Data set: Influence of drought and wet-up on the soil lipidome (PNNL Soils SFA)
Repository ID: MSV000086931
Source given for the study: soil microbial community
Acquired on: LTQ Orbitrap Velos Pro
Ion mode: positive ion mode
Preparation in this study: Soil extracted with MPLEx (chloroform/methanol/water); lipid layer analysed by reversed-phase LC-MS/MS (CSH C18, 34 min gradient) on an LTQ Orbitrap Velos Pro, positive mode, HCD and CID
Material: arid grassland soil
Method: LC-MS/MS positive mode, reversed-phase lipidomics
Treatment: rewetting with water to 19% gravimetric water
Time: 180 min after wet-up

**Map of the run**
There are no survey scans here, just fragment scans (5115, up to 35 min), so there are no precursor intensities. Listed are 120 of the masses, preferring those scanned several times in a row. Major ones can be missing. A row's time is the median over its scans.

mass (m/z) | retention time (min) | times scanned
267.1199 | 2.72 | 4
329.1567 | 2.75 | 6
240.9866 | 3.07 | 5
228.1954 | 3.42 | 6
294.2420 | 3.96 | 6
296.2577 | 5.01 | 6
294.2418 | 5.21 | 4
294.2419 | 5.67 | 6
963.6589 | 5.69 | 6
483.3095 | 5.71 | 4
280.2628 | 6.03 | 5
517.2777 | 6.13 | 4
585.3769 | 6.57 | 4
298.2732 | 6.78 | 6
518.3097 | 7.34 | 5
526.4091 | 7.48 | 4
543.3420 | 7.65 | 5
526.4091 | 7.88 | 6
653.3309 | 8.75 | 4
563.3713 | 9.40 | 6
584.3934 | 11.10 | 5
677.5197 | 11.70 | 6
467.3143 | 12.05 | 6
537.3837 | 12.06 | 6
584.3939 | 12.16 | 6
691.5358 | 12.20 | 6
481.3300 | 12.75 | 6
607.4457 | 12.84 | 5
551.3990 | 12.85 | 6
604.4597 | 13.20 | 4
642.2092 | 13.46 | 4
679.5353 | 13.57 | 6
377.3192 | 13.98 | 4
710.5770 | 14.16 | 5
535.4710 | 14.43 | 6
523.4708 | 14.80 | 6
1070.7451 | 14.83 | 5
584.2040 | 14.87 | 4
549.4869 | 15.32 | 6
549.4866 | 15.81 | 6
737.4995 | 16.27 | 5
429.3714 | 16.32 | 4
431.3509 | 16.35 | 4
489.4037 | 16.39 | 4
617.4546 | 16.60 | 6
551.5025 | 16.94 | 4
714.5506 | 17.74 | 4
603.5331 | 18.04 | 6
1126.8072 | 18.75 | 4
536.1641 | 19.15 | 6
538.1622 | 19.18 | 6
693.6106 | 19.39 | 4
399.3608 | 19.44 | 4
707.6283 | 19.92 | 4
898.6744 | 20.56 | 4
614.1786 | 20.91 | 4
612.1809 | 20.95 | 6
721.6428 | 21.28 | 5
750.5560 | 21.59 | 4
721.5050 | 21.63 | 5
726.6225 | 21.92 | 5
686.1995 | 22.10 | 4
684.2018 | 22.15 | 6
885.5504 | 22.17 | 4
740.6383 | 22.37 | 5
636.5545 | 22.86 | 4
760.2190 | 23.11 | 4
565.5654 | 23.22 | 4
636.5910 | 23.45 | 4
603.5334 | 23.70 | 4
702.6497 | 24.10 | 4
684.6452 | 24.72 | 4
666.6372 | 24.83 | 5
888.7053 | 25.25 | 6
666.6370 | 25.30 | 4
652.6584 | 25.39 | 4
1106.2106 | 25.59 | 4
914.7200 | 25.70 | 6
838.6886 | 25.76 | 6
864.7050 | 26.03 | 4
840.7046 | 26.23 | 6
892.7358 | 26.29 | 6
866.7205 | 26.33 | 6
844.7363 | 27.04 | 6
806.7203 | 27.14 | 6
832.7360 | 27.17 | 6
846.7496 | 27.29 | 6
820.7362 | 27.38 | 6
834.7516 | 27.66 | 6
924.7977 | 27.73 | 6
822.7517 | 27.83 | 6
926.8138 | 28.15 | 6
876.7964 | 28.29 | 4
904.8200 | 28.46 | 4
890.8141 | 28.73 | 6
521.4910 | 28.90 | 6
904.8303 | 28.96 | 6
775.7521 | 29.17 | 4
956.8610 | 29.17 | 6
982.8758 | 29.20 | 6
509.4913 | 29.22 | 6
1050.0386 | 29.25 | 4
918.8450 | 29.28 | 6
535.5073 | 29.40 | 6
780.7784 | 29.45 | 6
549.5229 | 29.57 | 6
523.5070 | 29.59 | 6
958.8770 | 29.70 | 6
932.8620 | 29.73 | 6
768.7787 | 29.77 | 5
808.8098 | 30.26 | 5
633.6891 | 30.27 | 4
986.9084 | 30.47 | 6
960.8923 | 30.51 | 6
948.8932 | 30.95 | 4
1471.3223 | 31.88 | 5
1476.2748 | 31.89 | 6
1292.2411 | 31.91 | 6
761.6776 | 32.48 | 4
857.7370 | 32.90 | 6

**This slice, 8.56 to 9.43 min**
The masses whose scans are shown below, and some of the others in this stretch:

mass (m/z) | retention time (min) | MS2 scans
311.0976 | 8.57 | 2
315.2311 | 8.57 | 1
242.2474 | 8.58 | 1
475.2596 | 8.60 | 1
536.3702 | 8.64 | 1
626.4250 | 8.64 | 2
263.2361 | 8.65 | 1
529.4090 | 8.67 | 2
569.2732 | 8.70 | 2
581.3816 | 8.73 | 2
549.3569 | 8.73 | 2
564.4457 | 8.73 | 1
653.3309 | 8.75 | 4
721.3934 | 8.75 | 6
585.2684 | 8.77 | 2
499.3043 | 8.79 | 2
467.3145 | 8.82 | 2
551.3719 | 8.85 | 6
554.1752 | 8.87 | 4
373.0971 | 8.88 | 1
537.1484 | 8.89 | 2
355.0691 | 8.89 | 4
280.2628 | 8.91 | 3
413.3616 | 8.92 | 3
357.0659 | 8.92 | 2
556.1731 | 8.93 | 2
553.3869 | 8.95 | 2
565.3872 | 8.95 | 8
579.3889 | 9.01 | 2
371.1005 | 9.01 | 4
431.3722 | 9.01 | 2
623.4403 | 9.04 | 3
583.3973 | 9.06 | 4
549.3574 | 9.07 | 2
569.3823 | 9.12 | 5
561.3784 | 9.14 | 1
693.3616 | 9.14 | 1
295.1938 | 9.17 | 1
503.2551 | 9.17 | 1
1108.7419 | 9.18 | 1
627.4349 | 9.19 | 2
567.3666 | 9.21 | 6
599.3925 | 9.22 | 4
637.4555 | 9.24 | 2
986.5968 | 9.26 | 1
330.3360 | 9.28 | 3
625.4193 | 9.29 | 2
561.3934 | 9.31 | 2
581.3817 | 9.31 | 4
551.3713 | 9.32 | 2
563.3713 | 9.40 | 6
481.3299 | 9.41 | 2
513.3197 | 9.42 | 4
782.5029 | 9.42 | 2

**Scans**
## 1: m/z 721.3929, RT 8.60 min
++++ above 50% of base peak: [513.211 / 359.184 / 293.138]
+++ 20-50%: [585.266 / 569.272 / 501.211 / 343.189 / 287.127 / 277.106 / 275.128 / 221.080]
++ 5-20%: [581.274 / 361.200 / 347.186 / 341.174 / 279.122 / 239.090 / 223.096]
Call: Ion formula probably C43H53N4O6+. A better scan would help confirm this.
Assigned peaks: 221.080 C12H13O4+; 239.090 C12H15O5+; 277.106 C15H17O5+; 279.122 C15H19O5+; 501.211 C28H29N4O5+; 513.211 C29H29N4O5+; 569.272 C33H37N4O5+ (loss of C10H16O); 581.274 C34H37N4O5+ (loss of C9H16O)

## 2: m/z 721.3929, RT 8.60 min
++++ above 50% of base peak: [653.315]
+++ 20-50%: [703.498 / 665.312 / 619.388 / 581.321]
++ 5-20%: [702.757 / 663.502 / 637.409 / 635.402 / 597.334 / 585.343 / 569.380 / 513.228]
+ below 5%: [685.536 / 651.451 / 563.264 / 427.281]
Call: Ion formula probably C43H53N4O6+. Much of the strong signal is not assigned to this ion.

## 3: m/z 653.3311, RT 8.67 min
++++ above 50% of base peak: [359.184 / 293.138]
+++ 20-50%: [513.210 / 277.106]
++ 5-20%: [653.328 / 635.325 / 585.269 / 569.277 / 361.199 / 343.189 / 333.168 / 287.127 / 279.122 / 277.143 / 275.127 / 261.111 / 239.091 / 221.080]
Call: Ion formula probably C33H50N4NaO6S+. A better scan would help confirm this.
Assigned peaks: 221.080 C12H13O4+; 239.091 C12H15O5+; 585.269 C28H42N4NaO6S+ (loss of C5H8); 653.328 C33H50N4NaO6S+ precursor
Possible structures for C33H50N4O6S [M+Na]+ (probability): Remikiren, CC(C)(C)S(=O)(=O)CC(Cc1ccccc1)C(=O)NC(Cc1cnc[nH]1)C(=O)NC(CC1CCCCC1)C(O)C(O)C1CC1 (0.29); something else (0.71)

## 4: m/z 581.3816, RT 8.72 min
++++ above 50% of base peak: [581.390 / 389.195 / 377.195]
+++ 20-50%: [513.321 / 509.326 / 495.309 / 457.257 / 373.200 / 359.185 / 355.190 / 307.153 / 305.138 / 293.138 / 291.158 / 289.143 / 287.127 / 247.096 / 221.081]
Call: Losses from the precursor: C5H8 to 513.321. Formula candidates: C36H53O6+, score 0.82. Assuming C36H53O6+: assigned product ions: 513.321 C31H45O6+, 509.326 C32H45O5+, 495.309 C31H43O5+, 457.257 C27H37O6+, 389.195 C22H29O6+, 377.195 C21H29O6+, 373.200 C22H29O5+, 359.185 C21H27O5+, 355.190 C22H27O4+, 307.153 C17H23O5+, 305.138 C17H21O5+, 293.138 C16H21O5+, 291.158 C17H23O4+, 289.143 C17H21O4+, 287.127 C17H19O4+, 247.096 C14H15O4+, 221.081 C12H13O4+.

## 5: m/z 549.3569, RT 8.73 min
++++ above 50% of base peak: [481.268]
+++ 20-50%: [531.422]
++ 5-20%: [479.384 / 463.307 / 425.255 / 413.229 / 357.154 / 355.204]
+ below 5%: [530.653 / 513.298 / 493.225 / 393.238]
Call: Ion formula probably C36H45N4O+. A better scan would help confirm this. Much of the strong signal is not assigned to this ion.

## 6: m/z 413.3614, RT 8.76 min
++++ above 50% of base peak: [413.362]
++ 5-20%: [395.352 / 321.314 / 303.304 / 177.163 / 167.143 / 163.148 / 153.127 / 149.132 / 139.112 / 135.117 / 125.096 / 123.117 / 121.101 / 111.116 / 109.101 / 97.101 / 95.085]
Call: Lipid MG 22:1 (C25H48O4, [M+H]+); chains and positions are not fixed.
Assigned peaks: 95.085 C7H11+; 97.101 C7H13+; 109.101 C8H13+; 111.116 C8H15+; 121.101 C9H13+; 123.117 C9H15+; 125.096 C8H13O+; 135.117 C10H15+; 139.112 C9H15O+; 149.132 C11H17+; 153.127 C10H17O+; 163.148 C12H19+; 167.143 C11H19O+; 177.163 C13H21+; 303.304 C22H39+; 321.314 C22H41O+ (loss of C3H8O3); 395.352 C25H47O3+ (loss of H2O); 413.362 C25H49O4+ precursor

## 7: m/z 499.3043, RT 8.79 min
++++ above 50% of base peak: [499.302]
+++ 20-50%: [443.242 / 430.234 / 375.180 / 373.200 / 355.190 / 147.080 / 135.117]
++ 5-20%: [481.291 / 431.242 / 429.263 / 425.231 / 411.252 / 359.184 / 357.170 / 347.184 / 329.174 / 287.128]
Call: Ion formula probably C30H43O6+.
Assigned peaks: 135.117 C10H15+; 147.080 C10H11O+; 287.128 C17H19O4+; 329.174 C20H25O4+ (loss of C10H18O2); 347.184 C20H27O5+ (loss of C10H16O); 355.190 C22H27O4+ (loss of C8H16O2); 357.170 C21H25O5+ (loss of C9H18O); 359.184 C21H27O5+ (loss of C9H16O); 373.200 C22H29O5+ (loss of C8H14O); 375.180 C21H27O6+ (loss of C9H16); 411.252 C26H35O4+ (loss of C4H8O2); 425.231 C26H33O5+ (loss of C4H10O); 429.263 C26H37O5+ (loss of C4H6O); 430.234 C25H34O6+•; 431.242 C25H35O6+ (loss of C5H8); 443.242 C26H35O6+ (loss of C4H8); 499.302 C30H43O6+ precursor

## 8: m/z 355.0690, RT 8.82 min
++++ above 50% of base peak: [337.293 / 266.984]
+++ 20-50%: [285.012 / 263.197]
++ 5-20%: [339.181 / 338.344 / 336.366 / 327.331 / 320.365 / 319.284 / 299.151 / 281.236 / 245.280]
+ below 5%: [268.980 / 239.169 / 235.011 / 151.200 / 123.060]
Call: Reads as siloxane background ion. A better scan would help confirm this.

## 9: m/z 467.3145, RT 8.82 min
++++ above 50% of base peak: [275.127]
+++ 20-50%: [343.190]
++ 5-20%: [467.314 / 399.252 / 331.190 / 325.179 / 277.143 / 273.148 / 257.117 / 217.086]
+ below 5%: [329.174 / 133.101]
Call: Ion C30H43O4+, likely [M+H]+ of C30H42O4; structure open.
Assigned peaks: 217.086 C13H13O3+; 257.117 C16H17O3+; 273.148 C17H21O3+ (loss of C13H22O); 275.127 C16H19O4+ (loss of C14H24); 277.143 C16H21O4+ (loss of C14H22); 325.179 C21H25O3+ (loss of C9H18O); 329.174 C20H25O4+ (loss of C10H18); 331.190 C20H27O4+ (loss of C10H16); 343.190 C21H27O4+ (loss of C9H16); 399.252 C25H35O4+ (loss of C5H8); 467.314 C30H43O4+ precursor
Possible structures for C30H42O4 [M+H]+ (probability): CC(C)=CCC1CC2(CC=C(C)C)C(=O)C(C(=O)C(C)C)(C(=O)C3=C2OC(C)(C)C=C3)C1(C)C (in silico) (0.12); CC(C)=CCC1CC2(C)C(=O)C(C(=O)C(C)C)(C(=O)C3=C2OC(C)(C)C=C3)C1(C)CC=C(C)C (0.04); something else (0.84)

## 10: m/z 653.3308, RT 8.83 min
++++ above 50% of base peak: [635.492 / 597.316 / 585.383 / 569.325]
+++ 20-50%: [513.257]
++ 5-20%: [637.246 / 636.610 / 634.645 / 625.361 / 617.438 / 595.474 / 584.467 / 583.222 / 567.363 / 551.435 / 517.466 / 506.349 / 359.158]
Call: Ion formula probably C33H50N4NaO6S+. A better scan would help confirm this. Much of the strong signal is not assigned to this ion.

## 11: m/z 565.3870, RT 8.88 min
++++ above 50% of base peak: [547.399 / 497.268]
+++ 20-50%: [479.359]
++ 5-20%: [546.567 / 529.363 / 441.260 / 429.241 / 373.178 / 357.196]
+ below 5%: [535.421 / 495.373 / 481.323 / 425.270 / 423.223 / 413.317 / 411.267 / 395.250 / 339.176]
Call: Ion formula probably C36H53O5+. A better scan would help confirm this. Much of the strong signal is not assigned to this ion.

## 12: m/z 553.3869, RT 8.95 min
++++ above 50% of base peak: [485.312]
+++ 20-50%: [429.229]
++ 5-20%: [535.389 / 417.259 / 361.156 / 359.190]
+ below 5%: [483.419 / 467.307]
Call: The ion is C35H53O5+. A better scan would help confirm this. Much of the strong signal is not assigned to this ion.

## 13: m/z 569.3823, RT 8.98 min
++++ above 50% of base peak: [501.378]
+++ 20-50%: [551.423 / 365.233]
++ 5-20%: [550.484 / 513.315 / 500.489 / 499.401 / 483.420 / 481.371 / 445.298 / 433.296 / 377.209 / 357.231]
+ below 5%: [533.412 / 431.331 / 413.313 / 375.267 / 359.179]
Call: The ion is C35H53O6+. A better scan would help confirm this. Much of the strong signal is not assigned to this ion.

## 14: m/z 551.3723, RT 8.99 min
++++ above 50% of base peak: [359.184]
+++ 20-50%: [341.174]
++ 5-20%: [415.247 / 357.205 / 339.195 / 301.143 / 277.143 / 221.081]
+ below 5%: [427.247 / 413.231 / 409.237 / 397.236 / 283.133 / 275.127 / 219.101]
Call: Ion C35H51O5+, likely [M+H]+ of C35H50O5; structure open. Class: Prenol lipids.
Assigned peaks: 221.081 C12H13O4+; 277.143 C16H21O4+; 283.133 C18H19O3+; 301.143 C18H21O4+; 339.195 C22H27O3+; 341.174 C21H25O4+; 357.205 C22H29O4+ (loss of C13H22O); 359.184 C21H27O5+ (loss of C14H24); 413.231 C25H33O5+ (loss of C10H18); 415.247 C25H35O5+ (loss of C10H16); 427.247 C26H35O5+ (loss of C9H16)

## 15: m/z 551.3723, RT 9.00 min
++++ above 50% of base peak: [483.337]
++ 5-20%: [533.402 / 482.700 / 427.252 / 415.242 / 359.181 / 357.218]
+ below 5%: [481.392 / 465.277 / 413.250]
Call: Ion formula probably C35H51O5+. A better scan would help confirm this. Much of the strong signal is not assigned to this ion.

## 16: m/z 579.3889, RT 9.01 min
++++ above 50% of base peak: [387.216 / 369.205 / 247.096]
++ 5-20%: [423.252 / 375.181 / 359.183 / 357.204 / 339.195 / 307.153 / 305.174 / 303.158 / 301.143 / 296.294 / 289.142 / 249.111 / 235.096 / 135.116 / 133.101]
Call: Small ions: 135.116 C10H15+, 133.101 C10H13+. Formula candidates: C34H51N4O4+, score 0.09.

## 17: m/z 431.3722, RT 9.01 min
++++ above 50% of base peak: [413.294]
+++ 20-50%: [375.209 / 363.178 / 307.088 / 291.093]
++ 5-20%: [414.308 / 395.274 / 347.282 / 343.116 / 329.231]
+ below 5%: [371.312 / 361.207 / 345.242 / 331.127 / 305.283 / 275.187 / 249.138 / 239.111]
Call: Ion formula probably C25H51O5+. Another ion of the same compound would help confirm this. Much of the strong signal is not assigned to this ion.

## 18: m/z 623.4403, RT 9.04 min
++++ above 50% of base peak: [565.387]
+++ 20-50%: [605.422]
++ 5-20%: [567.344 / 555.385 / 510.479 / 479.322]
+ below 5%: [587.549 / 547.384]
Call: Ion formula probably C38H59N2O5+.
Assigned peaks: 565.387 C36H53O5+ (loss of C2H6N2)

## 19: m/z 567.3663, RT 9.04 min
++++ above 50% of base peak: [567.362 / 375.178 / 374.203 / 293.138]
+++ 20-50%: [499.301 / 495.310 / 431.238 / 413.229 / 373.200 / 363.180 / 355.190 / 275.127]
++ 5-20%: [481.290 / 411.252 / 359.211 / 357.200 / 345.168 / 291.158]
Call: No confident match or formula.

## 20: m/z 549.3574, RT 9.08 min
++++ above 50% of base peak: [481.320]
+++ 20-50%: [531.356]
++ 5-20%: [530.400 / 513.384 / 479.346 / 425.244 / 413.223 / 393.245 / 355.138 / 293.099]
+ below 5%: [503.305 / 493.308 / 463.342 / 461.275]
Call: Ion formula probably C36H45N4O+.
Assigned peaks: 425.244 C28H31N3O+•; 481.320 C33H41N2O+ (loss of C3H4N2)
Possible structures for C36H44N4O [M+H]+ (probability): OC12C=C(c3nccc4c3[nH]c3ccccc34)C3CCN(CCCCC=CCC1)CC31CC3C=CCCCCN3C21 (0.39); OC12CCC=CCCCCN3CCC(C=C1c1nccc4c1[nH]c1ccccc14)C1(CC4C=CCCCCN4C21)C3 (0.04); something else (0.57)

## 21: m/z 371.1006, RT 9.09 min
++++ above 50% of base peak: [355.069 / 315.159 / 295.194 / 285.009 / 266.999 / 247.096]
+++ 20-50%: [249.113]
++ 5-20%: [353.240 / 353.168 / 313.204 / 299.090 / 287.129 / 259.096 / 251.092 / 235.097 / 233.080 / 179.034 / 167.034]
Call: Reads as siloxane background ion. A better scan would help confirm this.

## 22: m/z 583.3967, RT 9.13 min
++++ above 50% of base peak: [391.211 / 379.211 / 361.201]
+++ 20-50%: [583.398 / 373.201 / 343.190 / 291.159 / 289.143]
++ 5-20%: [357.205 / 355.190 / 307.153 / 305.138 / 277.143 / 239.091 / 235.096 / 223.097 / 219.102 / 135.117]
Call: Ion C36H55O6+, likely [M+H]+ of C36H54O6; structure open.
Assigned peaks: 135.117 C10H15+; 219.102 C13H15O3+; 223.097 C12H15O4+; 235.096 C13H15O4+; 239.091 C12H15O5+; 277.143 C16H21O4+; 289.143 C17H21O4+; 291.159 C17H23O4+; 305.138 C17H21O5+; 307.153 C17H23O5+; 343.190 C21H27O4+; 355.190 C22H27O4+; 357.205 C22H29O4+; 361.201 C21H29O5+; 373.201 C22H29O5+; 379.211 C21H31O6+; 391.211 C22H31O6+ (loss of C14H24); 583.398 C36H55O6+ precursor

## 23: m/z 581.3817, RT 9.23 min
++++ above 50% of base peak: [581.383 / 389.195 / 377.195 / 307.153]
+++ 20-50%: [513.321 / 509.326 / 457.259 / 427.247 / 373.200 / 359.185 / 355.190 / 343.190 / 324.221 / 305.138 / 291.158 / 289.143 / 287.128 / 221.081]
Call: Ion formula probably C36H53O6+.
Assigned peaks: 221.081 C12H13O4+; 287.128 C17H19O4+; 289.143 C17H21O4+; 291.158 C17H23O4+; 305.138 C17H21O5+; 307.153 C17H23O5+; 343.190 C21H27O4+; 355.190 C22H27O4+; 359.185 C21H27O5+; 373.200 C22H29O5+; 377.195 C21H29O6+; 389.195 C22H29O6+ (loss of C14H24); 427.247 C26H35O5+ (loss of C10H18O); 457.259 C27H37O6+ (loss of C9H16); 509.326 C32H45O5+ (loss of C4H8O); 513.321 C31H45O6+ (loss of C5H8); 581.383 C36H53O6+ precursor

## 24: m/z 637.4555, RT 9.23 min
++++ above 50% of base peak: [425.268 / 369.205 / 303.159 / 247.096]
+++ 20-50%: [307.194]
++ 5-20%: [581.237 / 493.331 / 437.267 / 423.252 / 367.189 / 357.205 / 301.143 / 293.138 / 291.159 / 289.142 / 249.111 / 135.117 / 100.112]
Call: Small ions: 135.117 C10H15+, 100.112 C6H14N+. Formula candidates: C39H61N2O5+, score 0.43.

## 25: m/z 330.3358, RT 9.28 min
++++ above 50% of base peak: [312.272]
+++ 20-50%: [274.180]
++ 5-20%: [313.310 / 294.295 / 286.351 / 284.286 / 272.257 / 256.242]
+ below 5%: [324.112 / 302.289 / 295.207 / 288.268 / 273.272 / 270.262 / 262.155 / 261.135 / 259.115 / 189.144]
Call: Ion formula probably C20H44NO2+. Much of the strong signal is not assigned to this ion.

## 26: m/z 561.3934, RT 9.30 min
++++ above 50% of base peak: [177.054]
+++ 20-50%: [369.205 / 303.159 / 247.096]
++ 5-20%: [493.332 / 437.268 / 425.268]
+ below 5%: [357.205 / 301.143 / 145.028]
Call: Formula candidates: C37H53O4+, score 0.34.

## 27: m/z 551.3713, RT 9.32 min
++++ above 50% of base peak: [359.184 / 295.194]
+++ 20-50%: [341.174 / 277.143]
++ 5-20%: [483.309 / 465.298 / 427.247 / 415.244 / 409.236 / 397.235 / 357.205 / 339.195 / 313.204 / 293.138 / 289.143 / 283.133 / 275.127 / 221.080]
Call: Ion formula probably C35H51O5+.
Assigned peaks: 221.080 C12H13O4+; 275.127 C16H19O4+; 277.143 C16H21O4+; 283.133 C18H19O3+; 289.143 C17H21O4+; 293.138 C16H21O5+; 339.195 C22H27O3+; 341.174 C21H25O4+; 357.205 C22H29O4+ (loss of C13H22O); 359.184 C21H27O5+ (loss of C14H24); 397.235 C25H33O4+ (loss of C10H18O); 409.236 C26H33O4+ (loss of C9H18O); 427.247 C26H35O5+ (loss of C9H16); 465.298 C30H41O4+ (loss of C5H10O); 483.309 C30H43O5+ (loss of C5H8)
Possible structures for C35H50O5 [M+H]+ (probability): CC(C)=CCCC(C)=CCC12CC3C(C4OC4(C)C)C(CC=C(C)C)(C1=O)C(=O)C(C(=O)C(C)C)(C2=O)C3(C)C (0.28); something else (0.72)

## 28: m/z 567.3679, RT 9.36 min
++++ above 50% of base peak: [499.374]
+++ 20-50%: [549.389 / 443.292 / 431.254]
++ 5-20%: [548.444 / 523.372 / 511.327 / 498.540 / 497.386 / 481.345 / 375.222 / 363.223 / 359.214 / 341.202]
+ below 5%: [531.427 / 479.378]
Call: Ion formula probably C35H51O6+. A better scan would help confirm this.

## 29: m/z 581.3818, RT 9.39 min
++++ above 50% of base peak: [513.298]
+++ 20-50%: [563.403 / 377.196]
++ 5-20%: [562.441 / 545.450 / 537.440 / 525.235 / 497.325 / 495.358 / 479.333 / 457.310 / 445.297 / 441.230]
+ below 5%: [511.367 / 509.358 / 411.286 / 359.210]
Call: Ion formula probably C36H53O6+. A better scan would help confirm this. Much of the strong signal is not assigned to this ion.

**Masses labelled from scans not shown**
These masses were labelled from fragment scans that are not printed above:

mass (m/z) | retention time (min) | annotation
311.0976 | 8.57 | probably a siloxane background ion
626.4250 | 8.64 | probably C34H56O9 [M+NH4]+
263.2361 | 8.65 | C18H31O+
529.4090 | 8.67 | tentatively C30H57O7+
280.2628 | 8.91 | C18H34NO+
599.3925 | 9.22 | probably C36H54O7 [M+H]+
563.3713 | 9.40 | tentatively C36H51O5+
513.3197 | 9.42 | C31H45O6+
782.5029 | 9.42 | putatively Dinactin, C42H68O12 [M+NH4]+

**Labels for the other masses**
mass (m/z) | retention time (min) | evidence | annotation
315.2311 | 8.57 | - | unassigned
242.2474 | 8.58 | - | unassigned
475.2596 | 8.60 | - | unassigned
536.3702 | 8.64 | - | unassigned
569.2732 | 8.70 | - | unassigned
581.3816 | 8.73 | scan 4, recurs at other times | unassigned (perhaps background, or a peak's tail)
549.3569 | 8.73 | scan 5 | tentatively C36H45N4O+ (the spectrum may be mixed)
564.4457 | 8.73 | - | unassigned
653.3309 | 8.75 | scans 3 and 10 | tentatively C33H50N4NaO6S+
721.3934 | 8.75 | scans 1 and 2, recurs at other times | tentatively C43H53N4O6+ (perhaps background, or a peak's tail)
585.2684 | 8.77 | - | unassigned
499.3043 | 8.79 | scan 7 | tentatively C30H43O6+
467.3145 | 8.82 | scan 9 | probably C30H42O4 [M+H]+
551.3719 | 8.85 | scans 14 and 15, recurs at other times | probably C35H50O5 [M+H]+ (perhaps background, or a peak's tail)
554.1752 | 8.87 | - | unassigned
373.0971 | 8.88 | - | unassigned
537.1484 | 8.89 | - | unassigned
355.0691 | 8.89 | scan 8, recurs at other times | probably a siloxane background ion (perhaps background, or a peak's tail)
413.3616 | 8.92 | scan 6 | MG 22:1, C25H48O4 [M+H]+
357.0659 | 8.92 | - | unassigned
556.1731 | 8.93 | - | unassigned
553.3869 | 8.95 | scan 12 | probably C35H53O5+ (the spectrum may be mixed)
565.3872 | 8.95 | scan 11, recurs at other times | tentatively C36H53O5+ (the spectrum may be mixed) (perhaps background, or a peak's tail)
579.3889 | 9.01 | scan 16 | unassigned
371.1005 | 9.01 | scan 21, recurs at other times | probably a siloxane background ion (perhaps background, or a peak's tail)
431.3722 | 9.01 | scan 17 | tentatively C25H51O5+ (the spectrum may be mixed)
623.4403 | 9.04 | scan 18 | tentatively C38H59N2O5+
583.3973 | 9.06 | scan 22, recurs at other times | probably C36H54O6 [M+H]+ (perhaps background, or a peak's tail)
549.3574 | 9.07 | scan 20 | tentatively C36H45N4O+
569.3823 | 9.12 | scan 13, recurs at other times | probably C35H53O6+ (the spectrum may be mixed) (perhaps background, or a peak's tail)
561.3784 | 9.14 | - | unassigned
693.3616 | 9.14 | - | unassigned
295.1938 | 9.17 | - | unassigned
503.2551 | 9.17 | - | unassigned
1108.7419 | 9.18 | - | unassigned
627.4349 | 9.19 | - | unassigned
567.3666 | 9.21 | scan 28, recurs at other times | tentatively C35H51O6+ (perhaps background, or a peak's tail)
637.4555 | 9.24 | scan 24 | unassigned
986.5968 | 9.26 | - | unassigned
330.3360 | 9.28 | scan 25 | tentatively C20H44NO2+ (the spectrum may be mixed)
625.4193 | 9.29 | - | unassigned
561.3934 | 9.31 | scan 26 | unassigned
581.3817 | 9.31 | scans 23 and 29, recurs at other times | tentatively C36H53O6+ (perhaps background, or a peak's tail)
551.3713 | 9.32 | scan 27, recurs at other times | tentatively C35H51O5+ (perhaps background, or a peak's tail)
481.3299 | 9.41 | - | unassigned